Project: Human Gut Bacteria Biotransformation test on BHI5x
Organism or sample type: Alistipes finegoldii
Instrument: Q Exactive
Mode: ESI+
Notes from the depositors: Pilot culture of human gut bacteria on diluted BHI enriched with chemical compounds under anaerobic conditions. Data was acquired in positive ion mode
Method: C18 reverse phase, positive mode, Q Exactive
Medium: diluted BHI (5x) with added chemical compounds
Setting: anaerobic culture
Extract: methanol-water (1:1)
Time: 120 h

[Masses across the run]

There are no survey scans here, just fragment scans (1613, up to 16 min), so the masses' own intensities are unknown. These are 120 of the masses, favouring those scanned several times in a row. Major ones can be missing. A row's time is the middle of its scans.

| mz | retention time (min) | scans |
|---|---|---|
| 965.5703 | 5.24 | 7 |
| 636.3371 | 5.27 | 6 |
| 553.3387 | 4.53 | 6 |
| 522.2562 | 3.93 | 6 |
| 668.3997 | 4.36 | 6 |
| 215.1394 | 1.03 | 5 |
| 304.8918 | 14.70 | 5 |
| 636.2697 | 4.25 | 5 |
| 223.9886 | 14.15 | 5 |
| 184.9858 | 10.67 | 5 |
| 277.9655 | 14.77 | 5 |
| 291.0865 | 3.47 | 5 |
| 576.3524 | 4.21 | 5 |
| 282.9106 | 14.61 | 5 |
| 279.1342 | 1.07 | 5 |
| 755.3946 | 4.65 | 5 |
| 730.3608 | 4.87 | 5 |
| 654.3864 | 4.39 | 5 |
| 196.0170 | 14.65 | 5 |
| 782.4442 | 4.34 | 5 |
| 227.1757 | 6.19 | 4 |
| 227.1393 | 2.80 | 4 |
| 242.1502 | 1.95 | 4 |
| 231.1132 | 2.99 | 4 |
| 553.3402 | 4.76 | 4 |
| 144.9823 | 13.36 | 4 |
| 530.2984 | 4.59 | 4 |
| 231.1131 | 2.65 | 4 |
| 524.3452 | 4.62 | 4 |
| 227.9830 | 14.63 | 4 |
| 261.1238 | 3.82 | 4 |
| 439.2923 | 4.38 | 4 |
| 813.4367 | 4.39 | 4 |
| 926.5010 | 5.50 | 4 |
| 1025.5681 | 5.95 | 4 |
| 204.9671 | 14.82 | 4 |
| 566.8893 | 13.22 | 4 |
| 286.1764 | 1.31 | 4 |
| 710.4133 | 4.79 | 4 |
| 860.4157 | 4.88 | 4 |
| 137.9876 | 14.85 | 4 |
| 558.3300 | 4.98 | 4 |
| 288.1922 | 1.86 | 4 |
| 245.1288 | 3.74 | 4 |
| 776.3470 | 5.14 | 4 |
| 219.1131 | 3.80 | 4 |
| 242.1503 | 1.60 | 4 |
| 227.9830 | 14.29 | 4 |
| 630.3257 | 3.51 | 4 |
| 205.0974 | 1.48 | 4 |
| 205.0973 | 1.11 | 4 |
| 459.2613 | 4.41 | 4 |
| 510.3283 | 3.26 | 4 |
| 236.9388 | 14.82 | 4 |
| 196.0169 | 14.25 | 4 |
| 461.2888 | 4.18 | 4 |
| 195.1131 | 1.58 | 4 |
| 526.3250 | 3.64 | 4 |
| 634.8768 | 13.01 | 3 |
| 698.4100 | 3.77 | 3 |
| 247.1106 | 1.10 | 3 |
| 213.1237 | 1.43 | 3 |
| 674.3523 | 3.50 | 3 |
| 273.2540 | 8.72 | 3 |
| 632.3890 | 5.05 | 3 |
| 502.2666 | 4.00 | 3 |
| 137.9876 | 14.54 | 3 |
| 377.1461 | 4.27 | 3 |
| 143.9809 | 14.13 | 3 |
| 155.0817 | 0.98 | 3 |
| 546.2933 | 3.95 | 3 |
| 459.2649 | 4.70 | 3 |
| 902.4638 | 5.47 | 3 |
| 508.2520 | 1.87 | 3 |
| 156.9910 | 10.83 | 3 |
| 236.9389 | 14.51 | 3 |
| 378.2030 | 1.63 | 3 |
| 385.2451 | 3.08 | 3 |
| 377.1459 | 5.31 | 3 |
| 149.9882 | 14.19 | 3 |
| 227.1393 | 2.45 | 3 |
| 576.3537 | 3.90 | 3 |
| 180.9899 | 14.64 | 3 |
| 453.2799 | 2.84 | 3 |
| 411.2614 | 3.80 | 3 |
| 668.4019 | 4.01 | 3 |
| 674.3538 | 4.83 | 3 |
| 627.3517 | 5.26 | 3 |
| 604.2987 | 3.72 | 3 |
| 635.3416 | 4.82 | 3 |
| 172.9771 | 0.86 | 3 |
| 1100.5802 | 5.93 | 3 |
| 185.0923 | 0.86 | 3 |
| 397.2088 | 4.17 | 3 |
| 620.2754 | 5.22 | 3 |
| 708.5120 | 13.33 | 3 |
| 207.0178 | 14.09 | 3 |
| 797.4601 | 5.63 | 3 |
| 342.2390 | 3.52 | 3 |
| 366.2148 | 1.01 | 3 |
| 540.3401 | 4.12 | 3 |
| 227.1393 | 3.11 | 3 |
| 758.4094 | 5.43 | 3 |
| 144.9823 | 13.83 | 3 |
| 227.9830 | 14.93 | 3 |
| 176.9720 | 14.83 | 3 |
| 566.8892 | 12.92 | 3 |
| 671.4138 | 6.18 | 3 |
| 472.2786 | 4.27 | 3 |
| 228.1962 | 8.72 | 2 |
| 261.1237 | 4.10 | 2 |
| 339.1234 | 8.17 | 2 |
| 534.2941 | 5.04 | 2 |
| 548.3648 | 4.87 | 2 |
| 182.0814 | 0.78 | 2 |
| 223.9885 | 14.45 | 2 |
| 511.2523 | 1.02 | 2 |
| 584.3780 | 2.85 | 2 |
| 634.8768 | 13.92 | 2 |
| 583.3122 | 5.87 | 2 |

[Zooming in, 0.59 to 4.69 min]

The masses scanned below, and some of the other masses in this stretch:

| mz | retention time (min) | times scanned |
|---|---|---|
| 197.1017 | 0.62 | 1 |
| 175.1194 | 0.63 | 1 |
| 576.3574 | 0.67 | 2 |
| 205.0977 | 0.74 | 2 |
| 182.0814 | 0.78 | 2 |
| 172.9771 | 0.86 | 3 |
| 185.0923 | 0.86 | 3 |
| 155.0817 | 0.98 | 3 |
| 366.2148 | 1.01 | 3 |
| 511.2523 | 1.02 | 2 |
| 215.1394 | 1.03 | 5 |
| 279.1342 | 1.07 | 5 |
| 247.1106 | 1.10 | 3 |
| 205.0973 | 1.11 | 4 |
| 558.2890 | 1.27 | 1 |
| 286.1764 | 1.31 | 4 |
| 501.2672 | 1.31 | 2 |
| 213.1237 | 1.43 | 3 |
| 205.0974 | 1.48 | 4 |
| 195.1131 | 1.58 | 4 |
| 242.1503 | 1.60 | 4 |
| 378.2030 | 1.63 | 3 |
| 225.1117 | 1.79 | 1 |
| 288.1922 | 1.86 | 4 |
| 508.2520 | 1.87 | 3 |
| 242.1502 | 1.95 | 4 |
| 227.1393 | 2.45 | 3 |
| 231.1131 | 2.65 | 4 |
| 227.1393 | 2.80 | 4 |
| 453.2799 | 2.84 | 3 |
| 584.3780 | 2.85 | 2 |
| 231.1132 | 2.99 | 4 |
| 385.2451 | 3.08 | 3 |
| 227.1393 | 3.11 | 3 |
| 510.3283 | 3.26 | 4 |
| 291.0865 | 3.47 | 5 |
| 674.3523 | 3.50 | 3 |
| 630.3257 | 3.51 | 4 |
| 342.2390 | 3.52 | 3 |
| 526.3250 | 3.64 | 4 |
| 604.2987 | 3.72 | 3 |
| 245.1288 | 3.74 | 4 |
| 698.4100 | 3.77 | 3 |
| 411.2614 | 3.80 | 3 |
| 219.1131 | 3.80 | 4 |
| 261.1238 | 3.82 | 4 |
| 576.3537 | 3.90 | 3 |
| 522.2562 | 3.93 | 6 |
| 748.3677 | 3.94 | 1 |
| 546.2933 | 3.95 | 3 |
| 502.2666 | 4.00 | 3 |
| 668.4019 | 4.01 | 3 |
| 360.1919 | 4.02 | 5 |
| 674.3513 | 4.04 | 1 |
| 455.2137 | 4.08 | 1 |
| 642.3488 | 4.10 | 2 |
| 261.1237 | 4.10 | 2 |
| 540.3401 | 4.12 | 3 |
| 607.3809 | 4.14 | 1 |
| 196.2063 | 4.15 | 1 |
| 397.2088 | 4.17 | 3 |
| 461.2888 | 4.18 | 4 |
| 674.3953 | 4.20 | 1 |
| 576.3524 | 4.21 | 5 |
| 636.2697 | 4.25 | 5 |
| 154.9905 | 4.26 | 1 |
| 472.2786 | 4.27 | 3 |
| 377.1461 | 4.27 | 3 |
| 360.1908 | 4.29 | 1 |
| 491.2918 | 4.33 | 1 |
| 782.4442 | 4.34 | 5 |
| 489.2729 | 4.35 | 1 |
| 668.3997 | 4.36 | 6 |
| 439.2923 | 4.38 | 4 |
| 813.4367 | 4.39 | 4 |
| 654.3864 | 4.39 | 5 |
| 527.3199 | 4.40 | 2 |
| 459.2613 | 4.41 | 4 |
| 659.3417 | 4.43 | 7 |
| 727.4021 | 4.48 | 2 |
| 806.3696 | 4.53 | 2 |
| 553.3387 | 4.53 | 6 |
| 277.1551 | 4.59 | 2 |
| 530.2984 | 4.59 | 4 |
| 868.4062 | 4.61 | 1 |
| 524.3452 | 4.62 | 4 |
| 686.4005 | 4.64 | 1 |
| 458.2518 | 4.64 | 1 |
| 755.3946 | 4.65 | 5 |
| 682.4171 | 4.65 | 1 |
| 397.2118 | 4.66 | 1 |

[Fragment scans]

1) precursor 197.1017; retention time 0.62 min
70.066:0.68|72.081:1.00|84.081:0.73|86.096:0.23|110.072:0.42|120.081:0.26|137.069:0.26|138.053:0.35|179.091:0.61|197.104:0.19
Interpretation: Losses from the precursor: H2O to 179.091. [M+Na]+ of C6H14N4O2; a weak lead is Arginine, NC(N)=NCCCC(N)C(=O)O or something close to it. Class: Carboxylic acids and derivatives. This scan alone may not settle the call.
Chance of each structure for C6H14N4O2 [M+Na]+: Arginine, NC(N)=NCCCC(N)C(=O)O, p=37% | other, p=63%

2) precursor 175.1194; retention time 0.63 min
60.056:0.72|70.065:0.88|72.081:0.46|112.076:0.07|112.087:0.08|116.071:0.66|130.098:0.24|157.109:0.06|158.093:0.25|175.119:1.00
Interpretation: Comes out with scan 1, and together they fit one molecule, C6H14N4O2, as [M+Na]+ there and [M+H]+ here. Fragments: 116.071 C5H10NO2+, 72.081 C4H10N+, 70.065 C4H8N+. Putatively Arginine (C6H14N4O2, [M+H]+): N=C(N)NCCCC(N)C(=O)O. Class: Carboxylic acids and derivatives.

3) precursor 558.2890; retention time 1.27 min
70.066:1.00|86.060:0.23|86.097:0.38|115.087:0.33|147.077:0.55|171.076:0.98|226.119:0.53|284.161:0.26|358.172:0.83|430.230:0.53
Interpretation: Likely formula C23H39N7O9 ([M+H]+, ion C23H40N7O9+). This scan alone may not settle the call.

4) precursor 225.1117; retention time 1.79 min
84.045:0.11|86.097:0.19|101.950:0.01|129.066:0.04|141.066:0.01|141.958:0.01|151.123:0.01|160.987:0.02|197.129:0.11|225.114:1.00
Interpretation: By mass alone: 86.097 C5H12N+. No confident formula. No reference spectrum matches.

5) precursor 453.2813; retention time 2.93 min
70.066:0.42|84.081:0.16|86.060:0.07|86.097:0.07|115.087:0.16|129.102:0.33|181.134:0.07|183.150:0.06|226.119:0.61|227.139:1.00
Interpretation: Likely formula C21H36N6O5 ([M+H]+, ion C21H37N6O5+). This scan alone may not settle the call.

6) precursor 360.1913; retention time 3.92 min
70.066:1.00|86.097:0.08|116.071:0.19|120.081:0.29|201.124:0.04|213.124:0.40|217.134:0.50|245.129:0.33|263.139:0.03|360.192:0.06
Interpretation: Peaks explained: 217.134 C13H17N2O+, 213.124 C10H17N2O3+, 70.066 C4H8N+. Likely Phe-Pro-Pro, NC(Cc1ccccc1)C(=O)N1CCCC1C(=O)N1CCCC1C(=O)O or a close isomer (C19H25N3O4, [M+H]+). Class: Polypeptides.

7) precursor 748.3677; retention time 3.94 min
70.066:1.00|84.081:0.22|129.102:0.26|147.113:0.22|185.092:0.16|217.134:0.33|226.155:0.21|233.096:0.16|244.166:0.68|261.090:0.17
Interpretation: Peaks explained: 244.166 C11H22N3O3+, 217.134 C13H17N2O+, 70.066 C4H8N+. Likely CSCCC(NC(=O)C(N)CCC(=O)O)C(=O)N1CCCC1C(=O)NC(Cc1ccccc1)C(=O)N1CCCC1C(=O)NC(CCCCN)C(=O)O or a close isomer (C35H53N7O9S, [M+H]+). Class: Polypeptides.

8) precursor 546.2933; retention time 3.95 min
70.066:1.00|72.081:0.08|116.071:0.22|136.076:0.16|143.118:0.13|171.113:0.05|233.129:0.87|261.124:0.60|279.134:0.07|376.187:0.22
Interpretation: [M+H]+ of C27H39N5O7; a weak lead is CC(N)C(=O)NC(C(=O)N1CCCC1C(=O)NC(Cc1ccc(O)cc1)C(=O)N1CCCC1C(=O)O)C(C)C or something close to it. Class: Polypeptides.

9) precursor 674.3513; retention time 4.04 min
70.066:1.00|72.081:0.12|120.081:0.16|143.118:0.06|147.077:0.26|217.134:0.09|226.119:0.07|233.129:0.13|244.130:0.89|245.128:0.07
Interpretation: Fragments: 244.130 C10H18N3O4+, 147.077 C5H11N2O3+, 120.081 C8H10N+, 70.066 C4H8N+. [M+H]+ of C32H47N7O9; a weak lead is CC(N)C(=O)NC(C(=O)N1CCCC1C(=O)NC(Cc1ccc(O)cc1)C(=O)N1CCCC1C(=O)NC(CCC(N)=O)C(=O)O)C(C)C or something close to it. Class: Carboxylic acids and derivatives.
Chance of each structure for C32H47N7O9 [M+H]+: CC(N)C(=O)NC(C(=O)N1CCCC1C(=O)NC(Cc1ccc(O)cc1)C(=O)N1CCCC1C(=O)NC(CCC(N)=O)C(=O)O)C(C)C, p=46% | other, p=54%

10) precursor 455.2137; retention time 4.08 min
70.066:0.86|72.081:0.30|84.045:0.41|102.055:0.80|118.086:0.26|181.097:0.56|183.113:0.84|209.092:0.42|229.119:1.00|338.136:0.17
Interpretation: Assigned ions: 229.119 C10H17N2O4+, 183.113 C9H15N2O2+, 70.066 C4H8N+. Likely formula C20H30N4O8 ([M+H]+, ion C20H31N4O8+). Class: Polypeptides.
Chance of each structure for C20H32N4O9 [M+H-H2O]+: CC(C)C(NC(=O)C(CCC(=O)O)NC(=O)C1CCCN1C(=O)C(N)CCC(=O)O)C(=O)O (in silico), p=10% | other, p=90%

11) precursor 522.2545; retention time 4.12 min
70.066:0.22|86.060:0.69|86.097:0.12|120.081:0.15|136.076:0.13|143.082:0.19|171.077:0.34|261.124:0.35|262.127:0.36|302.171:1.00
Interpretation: Likely formula C24H35N5O8 ([M+H]+, ion C24H36N5O8+). This scan alone may not settle the call.

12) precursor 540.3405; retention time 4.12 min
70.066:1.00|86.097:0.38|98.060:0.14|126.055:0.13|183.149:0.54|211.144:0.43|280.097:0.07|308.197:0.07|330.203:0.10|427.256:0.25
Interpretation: [M+H]+ of C26H45N5O7; a weak lead is CCC(C)C(N)C(=O)N1CCCC1C(=O)N1CCCC1C(=O)NC(CC(C)C)C(=O)NC(C(=O)O)C(C)O or something close to it. Class: Polypeptides.
Chance of each structure for C26H45N5O7 [M+H]+: CCC(C)C(N)C(=O)N1CCCC1C(=O)N1CCCC1C(=O)NC(CC(C)C)C(=O)NC(C(=O)O)C(C)O, p=28% | CCC(C)C(N)C(=O)N1CCCC1C(=O)N1CCCC1C(=O)NC(C(=O)NC(C(=O)O)C(C)O)C(C)CC (in silico), p=3% | CC(C)CC(N)C(=O)N1CCCC1C(=O)N1CCCC1C(=O)NC(CC(C)C)C(=O)NC(C(=O)O)C(C)O (in silico), p=3% | other, p=66%

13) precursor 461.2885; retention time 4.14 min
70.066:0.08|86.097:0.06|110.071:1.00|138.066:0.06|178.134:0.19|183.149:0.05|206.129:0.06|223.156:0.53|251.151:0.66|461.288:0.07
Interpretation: By mass alone: 138.066 C6H8N3O+, 110.071 C5H8N3+, 86.097 C5H12N+, 70.066 C4H8N+. Formula candidates: C23H37N6O4+ 0.09. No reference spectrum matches.

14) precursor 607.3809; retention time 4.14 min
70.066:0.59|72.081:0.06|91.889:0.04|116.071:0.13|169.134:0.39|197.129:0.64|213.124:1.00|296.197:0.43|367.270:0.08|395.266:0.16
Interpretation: [M+H]+ of C30H50N6O7; a weak lead is CC(C)C(NC(=O)C1CCCN1)C(=O)NC(C(=O)NC(C(=O)N1CCCC1C(=O)N1CCCC1C(=O)O)C(C)C)C(C)C or something close to it. Class: Polypeptides.

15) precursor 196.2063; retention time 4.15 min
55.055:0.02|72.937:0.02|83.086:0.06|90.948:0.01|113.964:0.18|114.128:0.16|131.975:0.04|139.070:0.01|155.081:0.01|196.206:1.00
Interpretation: The ion is C13H26N+.

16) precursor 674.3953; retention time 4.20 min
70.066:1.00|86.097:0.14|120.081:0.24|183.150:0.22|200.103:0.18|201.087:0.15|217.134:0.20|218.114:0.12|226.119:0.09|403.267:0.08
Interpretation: By mass alone: 120.081 C8H10N+, 86.097 C5H12N+, 70.066 C4H8N+. No confident formula. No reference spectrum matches.

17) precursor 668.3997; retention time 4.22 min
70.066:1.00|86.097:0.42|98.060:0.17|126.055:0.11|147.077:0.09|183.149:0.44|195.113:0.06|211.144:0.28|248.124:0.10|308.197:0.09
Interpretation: Assigned product ions: 183.149 C10H19N2O+, 70.066 C4H8N+. [M+H]+ of C31H53N7O9; a weak lead is CCC(C)C(N)C(=O)N1CCCC1C(=O)N1CCCC1C(=O)NC(CC(C)C)C(=O)NC(C(=O)NC(CCC(N)=O)C(=O)O)C(C)O or something close to it. Class: Polypeptides.
Chance of each structure for C31H53N7O9 [M+H]+: CCC(C)C(N)C(=O)N1CCCC1C(=O)N1CCCC1C(=O)NC(CC(C)C)C(=O)NC(C(=O)NC(CCC(N)=O)C(=O)O)C(C)O, p=20% | other, p=80%

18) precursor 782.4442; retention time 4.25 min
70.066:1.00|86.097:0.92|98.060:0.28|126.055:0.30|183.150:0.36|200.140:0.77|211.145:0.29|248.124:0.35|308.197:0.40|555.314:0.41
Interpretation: Fragments: 200.140 C9H18N3O2+, 86.097 C5H12N+, 70.066 C4H8N+. [M+H]+ of C35H59N9O11; a weak lead is CCC(C)C(NC(=O)C(N)CC(N)=O)C(=O)N1CCCC1C(=O)N1CCCC1C(=O)NC(CC(C)C)C(=O)NC(C(=O)NC(CCC(N)=O)C(=O)O)C(C)O or something close to it. Class: Polypeptides.
Chance of each structure for C35H59N9O11 [M+H]+: CCC(C)C(NC(=O)C(N)CC(N)=O)C(=O)N1CCCC1C(=O)N1CCCC1C(=O)NC(CC(C)C)C(=O)NC(C(=O)NC(CCC(N)=O)C(=O)O)C(C)O, p=10% | other, p=90%

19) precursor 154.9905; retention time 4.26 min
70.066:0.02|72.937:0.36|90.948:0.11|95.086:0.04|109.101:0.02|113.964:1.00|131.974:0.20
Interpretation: Likely inorganic or metal-containing ion.

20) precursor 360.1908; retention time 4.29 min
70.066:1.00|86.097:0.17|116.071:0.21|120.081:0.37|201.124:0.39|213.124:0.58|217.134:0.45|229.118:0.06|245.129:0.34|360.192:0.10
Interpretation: By mass alone: 120.081 C8H10N+, 116.071 C5H10NO2+, 86.097 C5H12N+, 70.066 C4H8N+. No confident formula. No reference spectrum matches.

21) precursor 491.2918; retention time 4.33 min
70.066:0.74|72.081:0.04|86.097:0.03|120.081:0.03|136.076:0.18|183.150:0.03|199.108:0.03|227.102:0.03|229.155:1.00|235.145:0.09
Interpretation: By mass alone: 136.076 C8H10NO+, 70.066 C4H8N+. Formula candidates: C30H39N2O4+ 0.38. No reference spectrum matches.

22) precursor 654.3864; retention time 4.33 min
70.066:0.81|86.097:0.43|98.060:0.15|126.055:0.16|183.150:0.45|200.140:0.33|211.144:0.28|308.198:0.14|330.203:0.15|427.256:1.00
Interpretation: Fragments: 427.256 C20H35N4O6+, 211.144 C11H19N2O2+, 200.140 C9H18N3O2+, 183.150 C10H19N2O+, 86.097 C5H12N+, 70.066 C4H8N+. [M+H]+ of C30H51N7O9; a weak lead is CCC(C)C(NC(=O)C(N)CC(N)=O)C(=O)N1CCCC1C(=O)N1CCCC1C(=O)NC(CC(C)C)C(=O)NC(C(=O)O)C(C)O or something close to it. Class: Polypeptides.

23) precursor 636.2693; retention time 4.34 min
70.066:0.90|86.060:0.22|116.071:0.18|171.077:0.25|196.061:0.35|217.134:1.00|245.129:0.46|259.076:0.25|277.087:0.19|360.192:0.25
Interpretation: Peaks explained: 245.129 C14H17N2O2+, 217.134 C13H17N2O+, 196.061 C9H10NO4+, 70.066 C4H8N+. Likely formula C29H41N5O9S ([M+H]+, ion C29H42N5O9S+). Class: Polypeptides.
Chance of each structure for C29H41N5O9S [M+H]+: CS(=O)CCC(NC(=O)C(N)CCC(=O)O)C(=O)N1CCCC1C(=O)NC(Cc1ccccc1)C(=O)N1CCCC1C(=O)O (in silico), p=15% | other, p=85%

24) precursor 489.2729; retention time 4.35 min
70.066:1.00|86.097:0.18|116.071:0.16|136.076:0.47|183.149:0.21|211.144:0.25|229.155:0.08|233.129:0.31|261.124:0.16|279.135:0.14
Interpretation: Fragment formulas: 233.129 C13H17N2O2+, 136.076 C8H10NO+, 70.066 C4H8N+. [M+H]+ of C25H36N4O6; a weak lead is CC(C)CC(N)C(=O)N1CCCC1C(=O)NC(Cc1ccc(O)cc1)C(=O)N1CCCC1C(=O)O or something close to it.

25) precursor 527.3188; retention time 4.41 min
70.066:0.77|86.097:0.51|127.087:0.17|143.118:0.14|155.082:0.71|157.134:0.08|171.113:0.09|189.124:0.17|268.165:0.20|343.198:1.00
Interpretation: Fragment formulas: 343.198 C15H27N4O5+, 155.082 C7H11N2O2+, 70.066 C4H8N+. Likely formula C24H42N6O7 ([M+H]+, ion C24H43N6O7+). Class: Polypeptides.

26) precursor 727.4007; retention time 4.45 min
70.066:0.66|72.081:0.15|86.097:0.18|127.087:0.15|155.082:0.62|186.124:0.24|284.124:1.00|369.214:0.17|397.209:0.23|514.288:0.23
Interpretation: Assigned product ions: 284.124 C12H18N3O5+, 186.124 C8H16N3O2+, 155.082 C7H11N2O2+, 70.066 C4H8N+. Ion formula probably C32H55N8O11+.

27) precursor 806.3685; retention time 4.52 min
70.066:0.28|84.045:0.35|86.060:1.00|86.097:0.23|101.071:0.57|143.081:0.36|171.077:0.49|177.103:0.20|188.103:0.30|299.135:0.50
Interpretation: By mass alone: 171.077 C7H11N2O3+, 143.081 C6H11N2O2+, 101.071 C4H9N2O+, 86.060 C4H8NO+, 84.045 C4H6NO+. No confident formula. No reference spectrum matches.

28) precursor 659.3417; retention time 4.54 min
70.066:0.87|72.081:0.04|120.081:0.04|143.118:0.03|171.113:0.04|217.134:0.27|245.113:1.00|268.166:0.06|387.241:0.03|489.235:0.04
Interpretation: Fragment formulas: 268.166 C13H22N3O3+, 245.113 C10H17N2O5+, 217.134 C13H17N2O+, 120.081 C8H10N+, 72.081 C4H10N+, 70.066 C4H8N+. [M+H]+ of C32H46N6O9; a weak lead is CC(NC(=O)C(N)C(C)C)C(=O)N1CCCC1C(=O)NC(Cc1ccccc1)C(=O)N1CCCC1C(=O)NC(CCC(=O)O)C(=O)O or something close to it. Class: Carboxylic acids and derivatives.

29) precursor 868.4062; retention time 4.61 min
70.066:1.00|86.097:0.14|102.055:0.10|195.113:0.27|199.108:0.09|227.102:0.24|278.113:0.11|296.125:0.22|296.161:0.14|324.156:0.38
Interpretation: Peaks explained: 324.156 C15H22N3O5+, 278.113 C13H16N3O4+, 227.102 C10H15N2O4+, 195.113 C10H15N2O2+, 86.097 C5H12N+, 70.066 C4H8N+. Likely formula C37H57N9O15 ([M+H]+, ion C37H58N9O15+).

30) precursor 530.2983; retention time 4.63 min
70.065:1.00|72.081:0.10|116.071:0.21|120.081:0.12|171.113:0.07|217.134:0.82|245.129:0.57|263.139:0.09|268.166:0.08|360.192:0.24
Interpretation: Fragments: 360.192 C19H26N3O4+, 245.129 C14H17N2O2+, 217.134 C13H17N2O+, 70.065 C4H8N+. Likely formula C27H39N5O6 ([M+H]+, ion C27H40N5O6+). Class: Polypeptides.

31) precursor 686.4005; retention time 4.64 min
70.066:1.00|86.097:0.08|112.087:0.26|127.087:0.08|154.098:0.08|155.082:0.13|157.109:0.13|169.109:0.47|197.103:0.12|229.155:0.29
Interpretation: Fragments: 169.109 C7H13N4O+, 70.066 C4H8N+. [M+H]+ of C33H51N9O7; a weak lead is CCC(C)C(NC(=O)C1CCCN1C(=O)C(Cc1ccccc1)NC(=O)C1CCCN1C(=O)CNC(=O)C(N)CCCNC(=N)N)C(=O)O or something close to it. Class: Polypeptides.

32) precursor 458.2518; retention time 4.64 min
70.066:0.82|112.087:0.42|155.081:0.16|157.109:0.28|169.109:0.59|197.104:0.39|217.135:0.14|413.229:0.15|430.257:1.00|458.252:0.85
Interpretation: Losses from the precursor: CO to 430.257. Assigned ions: 430.257 C21H32N7O3+, 197.104 C8H13N4O2+, 169.109 C7H13N4O+, 157.109 C6H13N4O+, 112.087 C5H10N3+, 70.066 C4H8N+. Ion formula probably C22H32N7O4+. Class: Carboxylic acids and derivatives.
Chance of each structure for C22H31N7O4 [M+H]+: N=C(N)NCCCC1NC(=O)CNC(=O)C2CCCN2C(=O)C(Cc2ccccc2)NC1=O (in silico), p=8% | N=C(N)NCCCC1NC(=O)C(Cc2ccccc2)NC(=O)C2CCCN2C(=O)CNC1=O (in silico), p=4% | other, p=88%

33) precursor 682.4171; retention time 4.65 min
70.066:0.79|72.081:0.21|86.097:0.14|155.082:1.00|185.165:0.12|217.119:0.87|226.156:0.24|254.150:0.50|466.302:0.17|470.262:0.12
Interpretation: By mass alone: 155.082 C7H11N2O2+, 86.097 C5H12N+, 72.081 C4H10N+, 70.066 C4H8N+. No confident formula. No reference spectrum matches.

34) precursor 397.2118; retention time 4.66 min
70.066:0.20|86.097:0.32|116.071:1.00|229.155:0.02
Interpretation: By mass alone: 116.071 C5H10NO2+, 86.097 C5H12N+, 70.066 C4H8N+. Formula candidates: C23H29N2O4+ 0.15. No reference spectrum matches.

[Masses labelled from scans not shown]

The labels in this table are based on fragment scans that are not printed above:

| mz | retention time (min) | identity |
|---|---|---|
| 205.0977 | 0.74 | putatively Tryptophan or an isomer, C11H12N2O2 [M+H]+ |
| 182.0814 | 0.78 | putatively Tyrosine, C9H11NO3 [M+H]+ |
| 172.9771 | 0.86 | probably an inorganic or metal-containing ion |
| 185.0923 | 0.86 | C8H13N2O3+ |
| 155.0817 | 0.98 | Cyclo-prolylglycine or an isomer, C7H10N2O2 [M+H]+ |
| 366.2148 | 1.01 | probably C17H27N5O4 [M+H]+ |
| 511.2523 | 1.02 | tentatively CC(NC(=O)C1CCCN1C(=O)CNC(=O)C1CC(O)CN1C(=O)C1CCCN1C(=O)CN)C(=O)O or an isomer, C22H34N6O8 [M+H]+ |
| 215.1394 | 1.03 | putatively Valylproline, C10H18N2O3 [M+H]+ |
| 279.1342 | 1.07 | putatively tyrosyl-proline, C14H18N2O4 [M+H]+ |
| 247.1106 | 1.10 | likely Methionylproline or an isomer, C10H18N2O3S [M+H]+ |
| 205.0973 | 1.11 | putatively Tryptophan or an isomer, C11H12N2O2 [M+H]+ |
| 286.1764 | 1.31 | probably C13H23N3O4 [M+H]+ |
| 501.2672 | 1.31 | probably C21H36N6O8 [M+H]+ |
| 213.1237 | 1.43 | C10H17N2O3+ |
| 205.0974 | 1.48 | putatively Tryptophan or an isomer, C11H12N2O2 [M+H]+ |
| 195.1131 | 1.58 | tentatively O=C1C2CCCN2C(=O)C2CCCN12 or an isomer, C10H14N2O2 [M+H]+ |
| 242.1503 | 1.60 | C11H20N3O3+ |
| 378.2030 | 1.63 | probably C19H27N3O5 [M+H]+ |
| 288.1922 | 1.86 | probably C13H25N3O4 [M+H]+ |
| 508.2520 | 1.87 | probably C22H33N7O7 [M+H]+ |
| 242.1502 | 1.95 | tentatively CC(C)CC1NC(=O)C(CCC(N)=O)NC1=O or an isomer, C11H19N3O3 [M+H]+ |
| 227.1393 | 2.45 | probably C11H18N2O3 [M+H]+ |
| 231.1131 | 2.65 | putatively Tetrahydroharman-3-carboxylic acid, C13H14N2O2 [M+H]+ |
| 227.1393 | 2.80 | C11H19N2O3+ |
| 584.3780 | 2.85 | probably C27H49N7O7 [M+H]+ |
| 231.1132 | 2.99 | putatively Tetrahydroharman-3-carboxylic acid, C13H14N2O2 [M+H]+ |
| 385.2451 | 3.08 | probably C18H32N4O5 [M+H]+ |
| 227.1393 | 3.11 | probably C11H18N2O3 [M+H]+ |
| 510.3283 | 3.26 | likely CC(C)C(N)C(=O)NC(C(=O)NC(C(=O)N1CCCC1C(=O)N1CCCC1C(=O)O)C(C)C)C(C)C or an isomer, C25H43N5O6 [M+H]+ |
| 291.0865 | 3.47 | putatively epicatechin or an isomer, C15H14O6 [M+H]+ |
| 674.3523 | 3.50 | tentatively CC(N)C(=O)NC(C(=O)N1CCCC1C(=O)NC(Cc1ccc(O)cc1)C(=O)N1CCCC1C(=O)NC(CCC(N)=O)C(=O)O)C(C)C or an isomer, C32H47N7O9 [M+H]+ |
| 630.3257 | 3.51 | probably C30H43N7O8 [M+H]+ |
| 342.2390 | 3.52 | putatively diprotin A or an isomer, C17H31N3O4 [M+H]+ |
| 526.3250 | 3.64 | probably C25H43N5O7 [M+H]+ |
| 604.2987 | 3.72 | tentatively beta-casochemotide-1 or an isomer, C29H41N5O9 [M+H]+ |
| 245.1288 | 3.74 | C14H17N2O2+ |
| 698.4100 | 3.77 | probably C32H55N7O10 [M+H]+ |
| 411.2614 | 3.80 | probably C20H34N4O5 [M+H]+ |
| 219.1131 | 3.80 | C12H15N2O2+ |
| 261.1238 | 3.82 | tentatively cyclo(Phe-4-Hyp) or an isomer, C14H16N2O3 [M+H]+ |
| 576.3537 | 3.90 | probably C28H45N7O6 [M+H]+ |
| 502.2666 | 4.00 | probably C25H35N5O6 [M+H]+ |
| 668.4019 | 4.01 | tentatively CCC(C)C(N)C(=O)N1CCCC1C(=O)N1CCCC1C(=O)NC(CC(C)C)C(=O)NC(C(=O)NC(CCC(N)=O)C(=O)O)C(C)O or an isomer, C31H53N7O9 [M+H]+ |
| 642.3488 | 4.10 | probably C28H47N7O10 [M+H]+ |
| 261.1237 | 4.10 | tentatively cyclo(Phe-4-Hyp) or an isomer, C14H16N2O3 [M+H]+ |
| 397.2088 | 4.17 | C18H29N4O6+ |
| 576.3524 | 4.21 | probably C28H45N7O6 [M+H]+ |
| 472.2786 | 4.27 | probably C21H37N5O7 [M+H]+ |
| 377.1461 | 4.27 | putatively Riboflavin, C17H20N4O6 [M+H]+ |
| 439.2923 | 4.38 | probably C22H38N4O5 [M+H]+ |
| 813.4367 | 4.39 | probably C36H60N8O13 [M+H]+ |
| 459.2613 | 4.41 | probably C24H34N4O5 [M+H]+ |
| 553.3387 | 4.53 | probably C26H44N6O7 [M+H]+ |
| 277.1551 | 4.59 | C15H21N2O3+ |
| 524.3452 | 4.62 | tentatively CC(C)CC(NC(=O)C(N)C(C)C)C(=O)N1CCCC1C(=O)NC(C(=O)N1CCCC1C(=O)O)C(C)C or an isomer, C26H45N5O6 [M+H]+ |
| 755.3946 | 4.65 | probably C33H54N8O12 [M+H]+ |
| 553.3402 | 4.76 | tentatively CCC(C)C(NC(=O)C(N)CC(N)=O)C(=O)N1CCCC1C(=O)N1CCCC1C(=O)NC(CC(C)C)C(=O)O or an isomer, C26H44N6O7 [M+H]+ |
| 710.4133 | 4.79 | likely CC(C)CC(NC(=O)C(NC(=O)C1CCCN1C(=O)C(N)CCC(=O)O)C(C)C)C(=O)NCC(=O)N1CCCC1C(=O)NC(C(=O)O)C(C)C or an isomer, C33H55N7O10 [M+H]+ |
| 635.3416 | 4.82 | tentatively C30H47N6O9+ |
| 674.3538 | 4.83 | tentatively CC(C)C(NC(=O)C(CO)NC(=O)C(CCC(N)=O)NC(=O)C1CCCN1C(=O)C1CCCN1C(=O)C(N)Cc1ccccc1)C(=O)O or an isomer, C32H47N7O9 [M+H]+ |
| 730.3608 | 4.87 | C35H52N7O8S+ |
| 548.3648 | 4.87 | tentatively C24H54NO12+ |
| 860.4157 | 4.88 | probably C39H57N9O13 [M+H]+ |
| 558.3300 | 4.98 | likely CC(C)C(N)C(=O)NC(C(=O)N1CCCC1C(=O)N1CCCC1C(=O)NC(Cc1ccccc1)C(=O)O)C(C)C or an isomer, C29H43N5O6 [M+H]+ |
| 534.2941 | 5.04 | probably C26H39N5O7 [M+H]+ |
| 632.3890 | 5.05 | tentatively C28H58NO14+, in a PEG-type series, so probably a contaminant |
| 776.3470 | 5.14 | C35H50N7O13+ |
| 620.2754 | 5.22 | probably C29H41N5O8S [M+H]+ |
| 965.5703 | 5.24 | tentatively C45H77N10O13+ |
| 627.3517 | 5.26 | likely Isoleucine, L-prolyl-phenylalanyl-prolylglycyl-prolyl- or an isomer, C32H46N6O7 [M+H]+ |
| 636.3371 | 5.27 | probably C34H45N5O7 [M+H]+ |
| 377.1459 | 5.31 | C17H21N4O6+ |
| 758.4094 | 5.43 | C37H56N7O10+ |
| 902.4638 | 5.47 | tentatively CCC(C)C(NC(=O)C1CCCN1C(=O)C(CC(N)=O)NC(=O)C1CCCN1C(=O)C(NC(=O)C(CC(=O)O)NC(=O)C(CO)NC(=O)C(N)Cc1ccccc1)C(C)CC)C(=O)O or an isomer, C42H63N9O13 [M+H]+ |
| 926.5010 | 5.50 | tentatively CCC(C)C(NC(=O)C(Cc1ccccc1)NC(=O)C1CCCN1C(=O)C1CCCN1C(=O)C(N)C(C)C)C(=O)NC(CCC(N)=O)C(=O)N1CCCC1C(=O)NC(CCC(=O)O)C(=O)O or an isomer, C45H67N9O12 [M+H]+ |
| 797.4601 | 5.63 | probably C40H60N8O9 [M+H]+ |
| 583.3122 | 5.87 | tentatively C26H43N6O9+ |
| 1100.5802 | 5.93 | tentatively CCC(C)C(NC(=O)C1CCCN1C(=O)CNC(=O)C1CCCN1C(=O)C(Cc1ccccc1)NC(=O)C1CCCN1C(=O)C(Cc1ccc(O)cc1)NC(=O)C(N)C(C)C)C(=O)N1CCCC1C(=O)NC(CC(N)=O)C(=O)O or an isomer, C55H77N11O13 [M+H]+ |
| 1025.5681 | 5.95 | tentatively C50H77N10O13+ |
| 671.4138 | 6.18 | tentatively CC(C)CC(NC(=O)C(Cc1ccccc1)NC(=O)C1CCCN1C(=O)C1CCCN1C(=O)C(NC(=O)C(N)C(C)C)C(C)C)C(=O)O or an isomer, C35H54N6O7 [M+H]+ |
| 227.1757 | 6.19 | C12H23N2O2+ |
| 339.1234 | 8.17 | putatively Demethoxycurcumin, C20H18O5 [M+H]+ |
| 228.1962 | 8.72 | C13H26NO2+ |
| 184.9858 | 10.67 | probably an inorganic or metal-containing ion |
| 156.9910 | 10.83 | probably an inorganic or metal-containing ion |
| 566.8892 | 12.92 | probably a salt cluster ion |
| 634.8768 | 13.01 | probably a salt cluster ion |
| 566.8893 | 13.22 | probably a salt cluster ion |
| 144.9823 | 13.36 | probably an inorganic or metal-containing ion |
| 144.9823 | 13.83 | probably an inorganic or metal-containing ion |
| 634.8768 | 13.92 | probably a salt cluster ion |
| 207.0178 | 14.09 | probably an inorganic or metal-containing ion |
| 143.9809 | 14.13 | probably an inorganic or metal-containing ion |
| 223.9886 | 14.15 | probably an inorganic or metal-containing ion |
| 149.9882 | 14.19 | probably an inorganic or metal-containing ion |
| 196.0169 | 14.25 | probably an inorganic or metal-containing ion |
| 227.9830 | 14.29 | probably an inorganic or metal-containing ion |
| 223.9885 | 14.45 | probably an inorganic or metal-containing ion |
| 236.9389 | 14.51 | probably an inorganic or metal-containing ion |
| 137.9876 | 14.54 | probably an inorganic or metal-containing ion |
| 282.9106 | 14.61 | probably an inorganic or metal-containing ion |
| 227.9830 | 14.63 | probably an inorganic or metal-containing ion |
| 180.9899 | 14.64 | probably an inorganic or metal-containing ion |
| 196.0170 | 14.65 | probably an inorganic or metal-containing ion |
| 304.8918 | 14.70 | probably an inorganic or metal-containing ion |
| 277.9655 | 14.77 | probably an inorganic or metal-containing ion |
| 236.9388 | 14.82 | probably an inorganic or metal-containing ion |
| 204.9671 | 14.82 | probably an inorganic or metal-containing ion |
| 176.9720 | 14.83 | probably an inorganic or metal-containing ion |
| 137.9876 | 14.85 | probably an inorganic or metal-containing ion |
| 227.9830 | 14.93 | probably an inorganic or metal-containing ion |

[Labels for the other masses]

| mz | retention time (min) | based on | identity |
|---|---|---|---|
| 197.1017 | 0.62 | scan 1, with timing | probably [M+Na]+ of the molecule that gives 175.1194 (putatively Arginine) |
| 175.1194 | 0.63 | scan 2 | putatively Arginine, C6H14N4O2 [M+H]+ |
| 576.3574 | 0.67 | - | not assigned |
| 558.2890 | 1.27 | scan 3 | probably C23H39N7O9 [M+H]+ |
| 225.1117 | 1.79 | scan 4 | not assigned |
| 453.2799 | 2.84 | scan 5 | probably C21H36N6O5 [M+H]+ |
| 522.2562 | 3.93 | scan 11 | probably C24H35N5O8 [M+H]+ |
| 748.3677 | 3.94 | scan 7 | likely CSCCC(NC(=O)C(N)CCC(=O)O)C(=O)N1CCCC1C(=O)NC(Cc1ccccc1)C(=O)N1CCCC1C(=O)NC(CCCCN)C(=O)O or an isomer, C35H53N7O9S [M+H]+ |
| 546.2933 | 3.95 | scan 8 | tentatively CC(N)C(=O)NC(C(=O)N1CCCC1C(=O)NC(Cc1ccc(O)cc1)C(=O)N1CCCC1C(=O)O)C(C)C or an isomer, C27H39N5O7 [M+H]+ |
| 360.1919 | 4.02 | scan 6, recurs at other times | likely Phe-Pro-Pro or an isomer, C19H25N3O4 [M+H]+ (perhaps background, or a peak's tail) |
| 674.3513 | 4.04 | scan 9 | tentatively CC(N)C(=O)NC(C(=O)N1CCCC1C(=O)NC(Cc1ccc(O)cc1)C(=O)N1CCCC1C(=O)NC(CCC(N)=O)C(=O)O)C(C)C or an isomer, C32H47N7O9 [M+H]+ |
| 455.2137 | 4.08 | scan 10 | probably C20H30N4O8 [M+H]+ |
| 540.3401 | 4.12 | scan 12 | tentatively CCC(C)C(N)C(=O)N1CCCC1C(=O)N1CCCC1C(=O)NC(CC(C)C)C(=O)NC(C(=O)O)C(C)O or an isomer, C26H45N5O7 [M+H]+ |
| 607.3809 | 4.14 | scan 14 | tentatively CC(C)C(NC(=O)C1CCCN1)C(=O)NC(C(=O)NC(C(=O)N1CCCC1C(=O)N1CCCC1C(=O)O)C(C)C)C(C)C or an isomer, C30H50N6O7 [M+H]+ |
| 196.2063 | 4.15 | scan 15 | probably C13H26N+ |
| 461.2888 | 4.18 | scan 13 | not assigned |
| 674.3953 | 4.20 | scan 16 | not assigned |
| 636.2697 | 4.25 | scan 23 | probably C29H41N5O9S [M+H]+ |
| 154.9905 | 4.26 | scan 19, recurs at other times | probably an inorganic or metal-containing ion (perhaps background, or a peak's tail) |
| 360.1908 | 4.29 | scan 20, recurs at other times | not assigned (perhaps background, or a peak's tail) |
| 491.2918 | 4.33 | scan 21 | not assigned |
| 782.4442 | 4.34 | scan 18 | tentatively CCC(C)C(NC(=O)C(N)CC(N)=O)C(=O)N1CCCC1C(=O)N1CCCC1C(=O)NC(CC(C)C)C(=O)NC(C(=O)NC(CCC(N)=O)C(=O)O)C(C)O or an isomer, C35H59N9O11 [M+H]+ |
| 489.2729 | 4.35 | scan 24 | tentatively CC(C)CC(N)C(=O)N1CCCC1C(=O)NC(Cc1ccc(O)cc1)C(=O)N1CCCC1C(=O)O or an isomer, C25H36N4O6 [M+H]+ |
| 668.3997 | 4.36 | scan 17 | tentatively CCC(C)C(N)C(=O)N1CCCC1C(=O)N1CCCC1C(=O)NC(CC(C)C)C(=O)NC(C(=O)NC(CCC(N)=O)C(=O)O)C(C)O or an isomer, C31H53N7O9 [M+H]+ |
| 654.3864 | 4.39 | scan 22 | tentatively CCC(C)C(NC(=O)C(N)CC(N)=O)C(=O)N1CCCC1C(=O)N1CCCC1C(=O)NC(CC(C)C)C(=O)NC(C(=O)O)C(C)O or an isomer, C30H51N7O9 [M+H]+ |
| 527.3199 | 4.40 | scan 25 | probably C24H42N6O7 [M+H]+ |
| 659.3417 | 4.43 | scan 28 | tentatively CC(NC(=O)C(N)C(C)C)C(=O)N1CCCC1C(=O)NC(Cc1ccccc1)C(=O)N1CCCC1C(=O)NC(CCC(=O)O)C(=O)O or an isomer, C32H46N6O9 [M+H]+ |
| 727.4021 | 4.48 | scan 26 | tentatively C32H55N8O11+ |
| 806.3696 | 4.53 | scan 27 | not assigned |
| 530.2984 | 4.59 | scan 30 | probably C27H39N5O6 [M+H]+ |
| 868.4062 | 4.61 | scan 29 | probably C37H57N9O15 [M+H]+ |
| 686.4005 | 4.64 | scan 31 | tentatively CCC(C)C(NC(=O)C1CCCN1C(=O)C(Cc1ccccc1)NC(=O)C1CCCN1C(=O)CNC(=O)C(N)CCCNC(=N)N)C(=O)O or an isomer, C33H51N9O7 [M+H]+ |
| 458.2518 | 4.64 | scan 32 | tentatively C22H32N7O4+ |
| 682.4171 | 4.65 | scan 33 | not assigned |
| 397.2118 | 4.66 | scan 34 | not assigned |
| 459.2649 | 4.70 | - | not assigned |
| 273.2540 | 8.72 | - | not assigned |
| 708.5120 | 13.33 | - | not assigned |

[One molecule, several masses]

- At 0.63 min, 2 masses probably come from one molecule, putatively Arginine (C6H14N4O2): 175.1194 [M+H]+ and 197.1017 [M+Na]+.